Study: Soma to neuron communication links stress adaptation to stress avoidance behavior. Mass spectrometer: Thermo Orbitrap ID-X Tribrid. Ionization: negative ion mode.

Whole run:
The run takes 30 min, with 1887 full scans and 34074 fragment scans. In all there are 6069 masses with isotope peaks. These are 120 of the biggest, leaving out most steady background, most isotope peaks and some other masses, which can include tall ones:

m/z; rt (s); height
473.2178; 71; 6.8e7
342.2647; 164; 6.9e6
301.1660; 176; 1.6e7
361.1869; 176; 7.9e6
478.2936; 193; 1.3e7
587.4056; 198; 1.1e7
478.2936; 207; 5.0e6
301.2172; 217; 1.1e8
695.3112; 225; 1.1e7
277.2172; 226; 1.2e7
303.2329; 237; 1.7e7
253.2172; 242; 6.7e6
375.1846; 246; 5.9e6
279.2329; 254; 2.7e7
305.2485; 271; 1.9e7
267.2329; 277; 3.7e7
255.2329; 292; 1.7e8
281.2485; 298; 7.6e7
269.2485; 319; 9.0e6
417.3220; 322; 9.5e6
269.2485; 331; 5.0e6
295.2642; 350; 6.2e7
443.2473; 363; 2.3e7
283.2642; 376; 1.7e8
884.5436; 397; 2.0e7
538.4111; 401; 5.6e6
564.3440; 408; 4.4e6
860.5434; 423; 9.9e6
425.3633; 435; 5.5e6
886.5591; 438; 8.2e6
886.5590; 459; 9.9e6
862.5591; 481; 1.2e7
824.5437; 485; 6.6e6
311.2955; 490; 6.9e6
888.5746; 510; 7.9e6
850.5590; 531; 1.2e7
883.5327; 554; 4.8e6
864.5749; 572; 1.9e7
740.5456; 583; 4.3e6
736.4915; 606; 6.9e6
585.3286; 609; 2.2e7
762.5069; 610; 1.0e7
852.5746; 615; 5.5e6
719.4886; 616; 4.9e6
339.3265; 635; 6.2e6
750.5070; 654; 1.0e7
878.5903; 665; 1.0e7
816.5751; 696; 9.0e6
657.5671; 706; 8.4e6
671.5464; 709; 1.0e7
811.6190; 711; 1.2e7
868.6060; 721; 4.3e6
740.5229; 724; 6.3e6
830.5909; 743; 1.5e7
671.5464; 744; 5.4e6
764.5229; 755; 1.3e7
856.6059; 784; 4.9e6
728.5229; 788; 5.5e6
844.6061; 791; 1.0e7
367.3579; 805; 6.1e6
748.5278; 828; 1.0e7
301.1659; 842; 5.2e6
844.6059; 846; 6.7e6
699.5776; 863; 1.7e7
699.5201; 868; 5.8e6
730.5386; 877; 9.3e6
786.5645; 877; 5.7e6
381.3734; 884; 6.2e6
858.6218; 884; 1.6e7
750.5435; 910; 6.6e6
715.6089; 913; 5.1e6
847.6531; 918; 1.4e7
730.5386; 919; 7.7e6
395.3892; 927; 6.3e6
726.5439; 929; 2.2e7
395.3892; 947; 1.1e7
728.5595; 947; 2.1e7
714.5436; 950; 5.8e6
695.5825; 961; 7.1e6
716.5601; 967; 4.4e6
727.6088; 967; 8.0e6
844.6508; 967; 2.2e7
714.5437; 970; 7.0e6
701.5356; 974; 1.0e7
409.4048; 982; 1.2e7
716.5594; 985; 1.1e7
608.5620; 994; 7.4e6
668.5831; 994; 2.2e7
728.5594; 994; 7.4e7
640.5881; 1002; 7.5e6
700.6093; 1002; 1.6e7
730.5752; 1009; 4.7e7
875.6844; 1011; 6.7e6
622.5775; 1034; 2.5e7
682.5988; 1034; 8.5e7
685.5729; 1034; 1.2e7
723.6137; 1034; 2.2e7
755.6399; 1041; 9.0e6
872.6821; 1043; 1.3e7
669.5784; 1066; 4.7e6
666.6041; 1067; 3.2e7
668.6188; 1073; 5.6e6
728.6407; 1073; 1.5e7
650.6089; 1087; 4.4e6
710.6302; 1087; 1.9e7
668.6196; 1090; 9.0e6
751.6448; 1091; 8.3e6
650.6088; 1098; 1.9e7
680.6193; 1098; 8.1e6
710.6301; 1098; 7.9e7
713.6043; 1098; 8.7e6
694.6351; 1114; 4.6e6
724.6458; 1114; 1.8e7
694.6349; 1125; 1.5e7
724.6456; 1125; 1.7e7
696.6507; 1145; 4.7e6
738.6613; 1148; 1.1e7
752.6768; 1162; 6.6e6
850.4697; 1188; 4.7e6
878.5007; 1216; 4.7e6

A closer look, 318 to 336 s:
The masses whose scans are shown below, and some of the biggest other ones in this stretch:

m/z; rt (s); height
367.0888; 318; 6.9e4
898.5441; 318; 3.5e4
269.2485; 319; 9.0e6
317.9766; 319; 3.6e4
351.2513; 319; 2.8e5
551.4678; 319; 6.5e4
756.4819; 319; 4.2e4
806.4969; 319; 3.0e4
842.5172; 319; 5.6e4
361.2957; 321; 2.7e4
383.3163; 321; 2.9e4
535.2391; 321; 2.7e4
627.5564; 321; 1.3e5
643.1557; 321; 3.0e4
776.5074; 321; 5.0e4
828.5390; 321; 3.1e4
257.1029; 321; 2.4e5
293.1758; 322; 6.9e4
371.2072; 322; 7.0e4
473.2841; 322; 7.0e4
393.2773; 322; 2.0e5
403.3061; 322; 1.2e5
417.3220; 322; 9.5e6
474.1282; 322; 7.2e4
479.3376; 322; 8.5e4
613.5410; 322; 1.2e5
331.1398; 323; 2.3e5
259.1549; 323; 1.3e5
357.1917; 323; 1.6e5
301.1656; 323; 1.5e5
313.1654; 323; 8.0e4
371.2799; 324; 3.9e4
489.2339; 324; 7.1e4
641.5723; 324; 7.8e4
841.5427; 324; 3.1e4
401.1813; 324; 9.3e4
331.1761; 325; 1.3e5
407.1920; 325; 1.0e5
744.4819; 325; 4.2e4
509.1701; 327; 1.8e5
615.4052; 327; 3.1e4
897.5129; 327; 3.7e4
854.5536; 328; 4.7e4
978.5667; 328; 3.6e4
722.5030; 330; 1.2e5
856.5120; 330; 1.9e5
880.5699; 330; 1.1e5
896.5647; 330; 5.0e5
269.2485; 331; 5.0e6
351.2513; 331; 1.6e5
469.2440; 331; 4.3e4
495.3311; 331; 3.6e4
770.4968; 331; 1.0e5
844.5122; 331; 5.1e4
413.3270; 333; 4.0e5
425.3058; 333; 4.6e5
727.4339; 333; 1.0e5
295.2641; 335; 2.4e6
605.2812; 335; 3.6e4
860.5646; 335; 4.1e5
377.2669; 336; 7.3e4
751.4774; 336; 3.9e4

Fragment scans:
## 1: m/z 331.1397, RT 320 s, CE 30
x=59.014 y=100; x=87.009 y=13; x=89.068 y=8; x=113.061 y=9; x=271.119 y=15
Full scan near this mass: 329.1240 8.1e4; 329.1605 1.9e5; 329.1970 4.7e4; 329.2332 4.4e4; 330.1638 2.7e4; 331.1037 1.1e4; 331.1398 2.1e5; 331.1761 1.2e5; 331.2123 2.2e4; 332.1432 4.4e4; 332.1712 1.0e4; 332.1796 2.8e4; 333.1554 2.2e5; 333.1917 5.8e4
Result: Composition C15H23O8-; not identified further.
Peak formulas, by exact mass: 271.119 C13H19O6- loss of C2H4O2; 113.061 C6H9O2-; 87.009 C3H3O3-; 59.014 C2H3O2-

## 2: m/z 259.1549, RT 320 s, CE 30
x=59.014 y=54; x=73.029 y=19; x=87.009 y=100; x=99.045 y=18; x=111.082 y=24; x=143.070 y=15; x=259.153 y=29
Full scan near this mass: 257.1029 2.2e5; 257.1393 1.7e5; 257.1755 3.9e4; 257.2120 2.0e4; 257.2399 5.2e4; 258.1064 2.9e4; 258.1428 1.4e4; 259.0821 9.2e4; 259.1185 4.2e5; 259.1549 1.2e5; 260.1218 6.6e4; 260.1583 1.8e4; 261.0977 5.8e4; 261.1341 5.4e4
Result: Composition C13H23O5-; not identified further.
Peak formulas, by exact mass: 259.153 C13H23O5- precursor; 143.070 C7H11O3-; 111.082 C7H11O-; 99.045 C5H7O2-; 87.009 C3H3O3-; 73.029 C3H5O2-; 59.014 C2H3O2-

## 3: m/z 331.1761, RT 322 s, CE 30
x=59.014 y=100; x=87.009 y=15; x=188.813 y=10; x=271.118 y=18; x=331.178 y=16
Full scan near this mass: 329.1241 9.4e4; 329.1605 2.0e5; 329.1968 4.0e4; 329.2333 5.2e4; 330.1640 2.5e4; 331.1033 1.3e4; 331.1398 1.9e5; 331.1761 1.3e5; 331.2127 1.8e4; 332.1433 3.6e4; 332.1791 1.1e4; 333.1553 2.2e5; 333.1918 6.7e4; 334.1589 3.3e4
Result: Composition C16H27O7-; not identified further.
Peak formulas, by exact mass: 331.178 C16H27O7- precursor; 271.118 C13H19O6- loss of C3H8O; 87.009 C3H3O3-; 59.014 C2H3O2-

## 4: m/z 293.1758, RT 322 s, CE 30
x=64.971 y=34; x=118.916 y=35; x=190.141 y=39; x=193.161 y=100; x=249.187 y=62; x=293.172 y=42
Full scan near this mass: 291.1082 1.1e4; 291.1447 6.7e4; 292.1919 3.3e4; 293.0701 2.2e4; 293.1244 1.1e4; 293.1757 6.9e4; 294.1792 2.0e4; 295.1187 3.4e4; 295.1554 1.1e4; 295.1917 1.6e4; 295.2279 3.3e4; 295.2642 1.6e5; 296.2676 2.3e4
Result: Composition C17H25O4-; not identified further.
Peak formulas, by exact mass: 249.187 C16H25O2- loss of CO2; 193.161 C13H21O-

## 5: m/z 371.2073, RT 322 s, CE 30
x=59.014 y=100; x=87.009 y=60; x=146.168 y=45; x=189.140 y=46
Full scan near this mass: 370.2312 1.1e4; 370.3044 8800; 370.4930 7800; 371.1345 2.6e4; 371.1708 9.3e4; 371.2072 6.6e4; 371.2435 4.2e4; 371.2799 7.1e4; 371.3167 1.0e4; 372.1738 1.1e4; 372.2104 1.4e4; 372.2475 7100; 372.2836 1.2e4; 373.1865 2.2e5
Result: Composition C19H31O7-; not identified further.
Peak formulas, by exact mass: 87.009 C3H3O3-; 59.014 C2H3O2-

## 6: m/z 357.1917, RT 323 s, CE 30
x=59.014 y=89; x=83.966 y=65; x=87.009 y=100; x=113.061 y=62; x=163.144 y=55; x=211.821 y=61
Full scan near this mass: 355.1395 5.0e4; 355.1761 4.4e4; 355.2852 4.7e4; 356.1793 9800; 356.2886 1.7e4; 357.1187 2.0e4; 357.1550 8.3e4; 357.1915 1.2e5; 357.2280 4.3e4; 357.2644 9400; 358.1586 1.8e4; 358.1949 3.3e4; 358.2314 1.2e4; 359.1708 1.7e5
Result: Composition C18H29O7-; not identified further. A better scan would help confirm this. The spectrum may be mixed.
Peak formulas, by exact mass: 113.061 C6H9O2-; 87.009 C3H3O3-; 59.014 C2H3O2-

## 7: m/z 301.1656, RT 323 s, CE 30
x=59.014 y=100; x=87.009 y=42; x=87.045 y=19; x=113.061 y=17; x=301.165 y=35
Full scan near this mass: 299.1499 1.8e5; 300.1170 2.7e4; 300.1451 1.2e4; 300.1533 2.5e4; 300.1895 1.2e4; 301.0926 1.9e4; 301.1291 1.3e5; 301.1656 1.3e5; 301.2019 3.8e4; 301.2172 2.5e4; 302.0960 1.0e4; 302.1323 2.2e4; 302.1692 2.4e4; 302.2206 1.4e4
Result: Composition C15H25O6-; not identified further.
Peak formulas, by exact mass: 301.165 C15H25O6- precursor; 113.061 C6H9O2-; 87.045 C4H7O2-; 87.009 C3H3O3-; 59.014 C2H3O2-

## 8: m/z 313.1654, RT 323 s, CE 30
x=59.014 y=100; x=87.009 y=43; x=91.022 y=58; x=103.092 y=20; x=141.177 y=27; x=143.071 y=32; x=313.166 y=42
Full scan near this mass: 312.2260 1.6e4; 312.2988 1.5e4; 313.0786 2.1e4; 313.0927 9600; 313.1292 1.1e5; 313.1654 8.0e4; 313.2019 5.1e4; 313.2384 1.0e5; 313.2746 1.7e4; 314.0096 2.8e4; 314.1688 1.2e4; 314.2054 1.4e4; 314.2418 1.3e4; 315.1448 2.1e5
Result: Ion formula probably C16H25O6-. A better scan would help confirm this. The spectrum may be mixed.
Peak formulas, by exact mass: 313.166 C16H25O6- precursor; 143.071 C7H11O3-; 87.009 C3H3O3-; 59.014 C2H3O2-

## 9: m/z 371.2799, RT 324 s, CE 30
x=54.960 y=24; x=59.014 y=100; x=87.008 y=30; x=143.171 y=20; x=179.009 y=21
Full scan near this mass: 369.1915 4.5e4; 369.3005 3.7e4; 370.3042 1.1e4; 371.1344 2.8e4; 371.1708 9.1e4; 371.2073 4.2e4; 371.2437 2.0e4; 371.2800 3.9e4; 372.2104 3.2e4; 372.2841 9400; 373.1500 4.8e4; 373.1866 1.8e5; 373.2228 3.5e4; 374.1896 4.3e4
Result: Composition C21H39O5-; not identified further.
Peak formulas, by exact mass: 87.008 C3H3O3-; 59.014 C2H3O2-

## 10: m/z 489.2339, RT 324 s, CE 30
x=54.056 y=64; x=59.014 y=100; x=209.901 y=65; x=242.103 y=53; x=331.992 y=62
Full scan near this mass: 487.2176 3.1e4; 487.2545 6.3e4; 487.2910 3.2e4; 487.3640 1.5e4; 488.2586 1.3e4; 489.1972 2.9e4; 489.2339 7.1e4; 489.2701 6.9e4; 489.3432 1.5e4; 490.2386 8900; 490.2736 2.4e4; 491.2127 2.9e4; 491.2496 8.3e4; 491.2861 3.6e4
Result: Ion formula probably C23H37O11-. A better scan would help confirm this. Much of the strong signal is not assigned to this ion. The spectrum may be mixed.

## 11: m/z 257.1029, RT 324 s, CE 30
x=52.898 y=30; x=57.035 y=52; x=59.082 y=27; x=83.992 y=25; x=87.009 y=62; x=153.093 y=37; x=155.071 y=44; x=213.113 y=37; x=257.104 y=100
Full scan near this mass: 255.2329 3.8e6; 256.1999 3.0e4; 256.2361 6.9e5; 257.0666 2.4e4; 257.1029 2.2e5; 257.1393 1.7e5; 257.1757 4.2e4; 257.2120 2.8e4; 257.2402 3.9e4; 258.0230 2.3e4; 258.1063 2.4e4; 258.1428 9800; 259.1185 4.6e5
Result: Composition C12H17O6-; not identified further.
Peak formulas, by exact mass: 257.104 C12H17O6- precursor; 213.113 C11H17O4- loss of CO2; 155.071 C8H11O3-; 153.093 C9H13O2-; 87.009 C3H3O3-; 57.035 C3H5O-

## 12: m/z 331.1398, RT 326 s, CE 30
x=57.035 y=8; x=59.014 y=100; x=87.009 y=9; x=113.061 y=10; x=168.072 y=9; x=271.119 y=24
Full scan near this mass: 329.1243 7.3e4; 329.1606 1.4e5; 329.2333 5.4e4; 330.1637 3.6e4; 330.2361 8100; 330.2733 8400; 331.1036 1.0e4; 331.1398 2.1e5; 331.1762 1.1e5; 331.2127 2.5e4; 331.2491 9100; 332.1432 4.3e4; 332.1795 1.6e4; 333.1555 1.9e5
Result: Composition C15H23O8-; not identified further.
Peak formulas, by exact mass: 271.119 C13H19O6- loss of C2H4O2; 113.061 C6H9O2-; 87.009 C3H3O3-; 59.014 C2H3O2-; 57.035 C3H5O-

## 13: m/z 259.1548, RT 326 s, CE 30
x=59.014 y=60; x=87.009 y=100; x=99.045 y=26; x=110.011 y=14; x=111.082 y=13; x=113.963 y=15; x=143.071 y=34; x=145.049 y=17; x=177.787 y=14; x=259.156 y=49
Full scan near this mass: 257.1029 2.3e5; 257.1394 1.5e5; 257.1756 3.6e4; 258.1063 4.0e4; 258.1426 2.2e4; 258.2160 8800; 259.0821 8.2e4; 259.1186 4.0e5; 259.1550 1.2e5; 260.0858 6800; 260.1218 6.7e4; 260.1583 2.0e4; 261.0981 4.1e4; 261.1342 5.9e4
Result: Composition C13H23O5-; not identified further.
Peak formulas, by exact mass: 259.156 C13H23O5- precursor; 143.071 C7H11O3-; 111.082 C7H11O-; 99.045 C5H7O2-; 87.009 C3H3O3-; 59.014 C2H3O2-

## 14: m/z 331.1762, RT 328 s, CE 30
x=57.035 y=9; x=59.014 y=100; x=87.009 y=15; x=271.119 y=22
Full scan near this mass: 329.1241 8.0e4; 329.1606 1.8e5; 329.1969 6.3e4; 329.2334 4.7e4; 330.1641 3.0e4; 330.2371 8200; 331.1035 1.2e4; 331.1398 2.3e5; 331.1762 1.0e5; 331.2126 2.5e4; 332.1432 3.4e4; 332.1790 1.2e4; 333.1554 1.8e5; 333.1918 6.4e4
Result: Composition C16H27O7-; not identified further.
Peak formulas, by exact mass: 271.119 C13H19O6- loss of C3H8O; 87.009 C3H3O3-; 59.014 C2H3O2-; 57.035 C3H5O-

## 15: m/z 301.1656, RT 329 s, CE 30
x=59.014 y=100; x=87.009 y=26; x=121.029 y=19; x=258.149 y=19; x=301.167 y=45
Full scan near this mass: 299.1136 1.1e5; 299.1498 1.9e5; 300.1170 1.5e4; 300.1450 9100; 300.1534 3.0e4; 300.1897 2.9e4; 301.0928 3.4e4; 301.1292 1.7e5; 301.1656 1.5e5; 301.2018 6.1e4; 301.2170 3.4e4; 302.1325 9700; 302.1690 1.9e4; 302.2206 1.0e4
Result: Composition C15H25O6-; not identified further.
Peak formulas, by exact mass: 301.167 C15H25O6- precursor; 121.029 C7H5O2-; 87.009 C3H3O3-; 59.014 C2H3O2-

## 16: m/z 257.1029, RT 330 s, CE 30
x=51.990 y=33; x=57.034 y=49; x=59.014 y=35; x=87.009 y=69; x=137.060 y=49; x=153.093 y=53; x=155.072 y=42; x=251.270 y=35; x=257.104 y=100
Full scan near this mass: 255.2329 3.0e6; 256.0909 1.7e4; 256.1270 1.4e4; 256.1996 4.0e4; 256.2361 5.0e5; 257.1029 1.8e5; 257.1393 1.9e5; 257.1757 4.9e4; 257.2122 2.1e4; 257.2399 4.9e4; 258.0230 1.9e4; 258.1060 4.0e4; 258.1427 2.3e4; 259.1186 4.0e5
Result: Composition C12H17O6-; not identified further.
Peak formulas, by exact mass: 257.104 C12H17O6- precursor; 155.072 C8H11O3-; 153.093 C9H13O2-; 137.060 C8H9O2-; 87.009 C3H3O3-; 59.014 C2H3O2-; 57.034 C3H5O-

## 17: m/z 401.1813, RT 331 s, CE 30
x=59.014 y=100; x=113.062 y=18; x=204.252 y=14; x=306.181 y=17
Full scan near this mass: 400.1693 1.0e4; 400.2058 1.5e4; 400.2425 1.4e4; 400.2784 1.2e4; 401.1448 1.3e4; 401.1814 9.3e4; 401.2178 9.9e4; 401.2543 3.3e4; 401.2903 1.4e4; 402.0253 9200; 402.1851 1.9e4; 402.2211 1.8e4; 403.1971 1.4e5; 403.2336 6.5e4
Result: Composition C19H29O9-; not identified further.
Peak formulas, by exact mass: 113.062 C6H9O2-; 59.014 C2H3O2-

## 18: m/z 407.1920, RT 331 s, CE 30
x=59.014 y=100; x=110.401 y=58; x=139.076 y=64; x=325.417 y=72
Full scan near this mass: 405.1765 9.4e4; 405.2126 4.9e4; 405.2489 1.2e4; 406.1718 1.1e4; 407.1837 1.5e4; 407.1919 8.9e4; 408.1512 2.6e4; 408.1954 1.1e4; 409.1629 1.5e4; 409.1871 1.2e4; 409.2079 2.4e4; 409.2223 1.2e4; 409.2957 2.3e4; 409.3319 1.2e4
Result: Ion formula probably C18H31O10-. A better scan would help confirm this.
Peak formulas, by exact mass: 139.076 C8H11O2-; 59.014 C2H3O2-

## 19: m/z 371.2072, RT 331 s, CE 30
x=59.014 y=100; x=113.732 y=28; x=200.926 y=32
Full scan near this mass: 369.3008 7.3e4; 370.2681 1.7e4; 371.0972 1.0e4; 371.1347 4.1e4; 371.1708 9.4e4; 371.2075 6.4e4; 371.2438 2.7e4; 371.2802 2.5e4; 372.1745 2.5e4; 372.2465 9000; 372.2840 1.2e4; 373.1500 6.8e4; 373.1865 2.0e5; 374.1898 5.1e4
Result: Composition C19H31O7-; not identified further. A better scan would help confirm this. The spectrum may be mixed.
Peak formulas, by exact mass: 59.014 C2H3O2-

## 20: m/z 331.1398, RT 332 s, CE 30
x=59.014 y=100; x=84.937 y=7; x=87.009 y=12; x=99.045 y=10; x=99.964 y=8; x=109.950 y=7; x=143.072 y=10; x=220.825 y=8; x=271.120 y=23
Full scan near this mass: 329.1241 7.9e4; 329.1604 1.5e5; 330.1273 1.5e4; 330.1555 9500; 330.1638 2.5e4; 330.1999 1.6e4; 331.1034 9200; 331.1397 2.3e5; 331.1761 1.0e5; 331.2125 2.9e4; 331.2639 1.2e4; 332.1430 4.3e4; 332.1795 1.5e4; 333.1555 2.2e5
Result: Composition C15H23O8-; not identified further.
Peak formulas, by exact mass: 143.072 C7H11O3-; 99.045 C5H7O2-; 87.009 C3H3O3-; 59.014 C2H3O2-

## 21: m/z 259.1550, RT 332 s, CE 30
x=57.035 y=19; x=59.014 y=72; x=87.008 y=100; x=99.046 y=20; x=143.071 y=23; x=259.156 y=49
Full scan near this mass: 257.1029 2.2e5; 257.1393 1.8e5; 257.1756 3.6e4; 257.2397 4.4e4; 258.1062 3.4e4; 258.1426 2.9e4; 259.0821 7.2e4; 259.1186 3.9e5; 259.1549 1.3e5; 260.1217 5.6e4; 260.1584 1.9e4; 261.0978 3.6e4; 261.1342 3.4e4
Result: Composition C13H23O5-; not identified further.
Peak formulas, by exact mass: 259.156 C13H23O5- precursor; 143.071 C7H11O3-; 99.046 C5H7O2-; 87.008 C3H3O3-; 59.014 C2H3O2-; 57.035 C3H5O-

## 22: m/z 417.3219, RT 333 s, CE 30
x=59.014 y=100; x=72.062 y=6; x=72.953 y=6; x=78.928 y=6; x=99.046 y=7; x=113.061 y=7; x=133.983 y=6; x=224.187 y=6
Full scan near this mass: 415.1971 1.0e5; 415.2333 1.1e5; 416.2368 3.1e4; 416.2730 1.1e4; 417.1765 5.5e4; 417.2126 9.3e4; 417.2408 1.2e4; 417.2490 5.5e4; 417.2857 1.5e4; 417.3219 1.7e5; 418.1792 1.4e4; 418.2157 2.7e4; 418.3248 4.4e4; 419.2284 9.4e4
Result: Ion formula probably C23H45O6-. The spectrum may be mixed.
Peak formulas, by exact mass: 113.061 C6H9O2-; 99.046 C5H7O2-; 59.014 C2H3O2-

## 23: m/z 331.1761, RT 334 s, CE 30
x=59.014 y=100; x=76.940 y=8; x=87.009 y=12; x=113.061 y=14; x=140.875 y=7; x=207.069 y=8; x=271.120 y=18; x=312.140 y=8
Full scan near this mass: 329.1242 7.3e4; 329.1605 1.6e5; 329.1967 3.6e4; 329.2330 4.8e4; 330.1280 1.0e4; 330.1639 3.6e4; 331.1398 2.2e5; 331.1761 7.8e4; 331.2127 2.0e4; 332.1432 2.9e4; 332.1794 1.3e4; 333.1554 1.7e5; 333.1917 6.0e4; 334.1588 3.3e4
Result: Composition C16H27O7-; not identified further.
Peak formulas, by exact mass: 271.120 C13H19O6- loss of C3H8O; 113.061 C6H9O2-; 87.009 C3H3O3-; 59.014 C2H3O2-

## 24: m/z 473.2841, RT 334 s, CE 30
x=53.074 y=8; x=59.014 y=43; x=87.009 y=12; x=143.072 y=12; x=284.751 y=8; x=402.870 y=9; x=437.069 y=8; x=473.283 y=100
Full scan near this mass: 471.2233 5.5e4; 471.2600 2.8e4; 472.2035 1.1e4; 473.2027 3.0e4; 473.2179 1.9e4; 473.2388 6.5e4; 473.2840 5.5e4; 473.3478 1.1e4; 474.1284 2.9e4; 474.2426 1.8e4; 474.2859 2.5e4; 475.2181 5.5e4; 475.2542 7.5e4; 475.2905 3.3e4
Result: Ranked ion formulas (unconfirmed): C27H41N2O3S- 0.31. The spectrum may be mixed.

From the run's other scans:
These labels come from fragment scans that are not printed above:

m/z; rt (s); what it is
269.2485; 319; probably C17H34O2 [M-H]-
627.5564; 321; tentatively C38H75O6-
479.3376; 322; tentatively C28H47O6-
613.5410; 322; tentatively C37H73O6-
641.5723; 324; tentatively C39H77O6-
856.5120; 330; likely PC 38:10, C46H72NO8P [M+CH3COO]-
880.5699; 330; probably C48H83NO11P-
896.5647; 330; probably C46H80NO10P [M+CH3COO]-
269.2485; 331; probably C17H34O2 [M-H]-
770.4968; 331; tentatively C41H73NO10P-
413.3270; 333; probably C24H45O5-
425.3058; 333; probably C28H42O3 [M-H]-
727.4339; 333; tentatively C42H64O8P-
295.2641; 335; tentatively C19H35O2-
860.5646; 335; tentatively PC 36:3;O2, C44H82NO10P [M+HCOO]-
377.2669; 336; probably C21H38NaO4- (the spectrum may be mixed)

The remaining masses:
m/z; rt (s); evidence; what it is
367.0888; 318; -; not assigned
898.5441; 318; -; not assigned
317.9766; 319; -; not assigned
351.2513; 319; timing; probably [M-H+CH3COONa]- of the molecule that gives 269.2485 (C17H34O2)
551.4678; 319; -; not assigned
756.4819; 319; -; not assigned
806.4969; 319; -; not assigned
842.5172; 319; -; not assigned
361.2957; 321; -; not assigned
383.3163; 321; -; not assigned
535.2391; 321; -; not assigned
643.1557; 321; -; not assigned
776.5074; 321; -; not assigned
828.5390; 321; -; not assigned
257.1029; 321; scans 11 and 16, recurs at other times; C12H17O6- (perhaps background, or a peak's tail)
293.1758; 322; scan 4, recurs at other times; C17H25O4- (perhaps background, or a peak's tail)
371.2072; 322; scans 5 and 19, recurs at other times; C19H31O7- (perhaps background, or a peak's tail)
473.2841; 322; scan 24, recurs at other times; not assigned (perhaps background, or a peak's tail)
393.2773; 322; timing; probably [M+Cl]- of the molecule that gives 417.3220 (tentatively C21H42O4)
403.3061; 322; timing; probably [M+HCOO]- of the molecule that gives 417.3220 (tentatively C21H42O4)
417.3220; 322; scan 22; tentatively C23H45O6- (the spectrum may be mixed), which with 403.3061 and 393.2773 fits [M+CH3COO]- of C21H42O4
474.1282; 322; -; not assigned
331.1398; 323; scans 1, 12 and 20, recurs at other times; C15H23O8- (perhaps background, or a peak's tail)
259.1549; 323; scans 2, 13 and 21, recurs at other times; C13H23O5- (perhaps background, or a peak's tail)
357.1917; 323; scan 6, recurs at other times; probably C18H29O7- (the spectrum may be mixed) (perhaps background, or a peak's tail)
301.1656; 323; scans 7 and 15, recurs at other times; C15H25O6- (perhaps background, or a peak's tail)
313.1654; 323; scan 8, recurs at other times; tentatively C16H25O6- (the spectrum may be mixed) (perhaps background, or a peak's tail)
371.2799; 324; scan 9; C21H39O5-
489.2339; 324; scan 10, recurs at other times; tentatively C23H37O11- (the spectrum may be mixed) (perhaps background, or a peak's tail)
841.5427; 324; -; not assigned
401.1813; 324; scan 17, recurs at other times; C19H29O9- (perhaps background, or a peak's tail)
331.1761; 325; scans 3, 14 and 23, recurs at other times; C16H27O7- (perhaps background, or a peak's tail)
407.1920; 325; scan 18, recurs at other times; tentatively C18H31O10- (perhaps background, or a peak's tail)
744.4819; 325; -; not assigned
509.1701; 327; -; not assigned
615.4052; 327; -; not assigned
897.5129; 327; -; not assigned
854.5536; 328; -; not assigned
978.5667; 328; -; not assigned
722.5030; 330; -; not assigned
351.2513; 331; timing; probably [M-H+CH3COONa]- of the molecule that gives 269.2485 (C17H34O2)
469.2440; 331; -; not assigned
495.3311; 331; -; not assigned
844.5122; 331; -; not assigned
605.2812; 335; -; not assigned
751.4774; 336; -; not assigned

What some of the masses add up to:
- At 319 s, 2 masses probably come from one molecule, C17H34O2: 269.2485 [M-H]- and 351.2513 [M-H+CH3COONa]-.
- At 322 s, 3 masses probably come from one molecule, C21H42O4: 417.3220 [M+CH3COO]-, 403.3061 [M+HCOO]- and 393.2773 [M+Cl]-.
- At 331 s, 2 masses probably come from one molecule, C17H34O2: 269.2485 [M-H]- and 351.2513 [M-H+CH3COONa]-.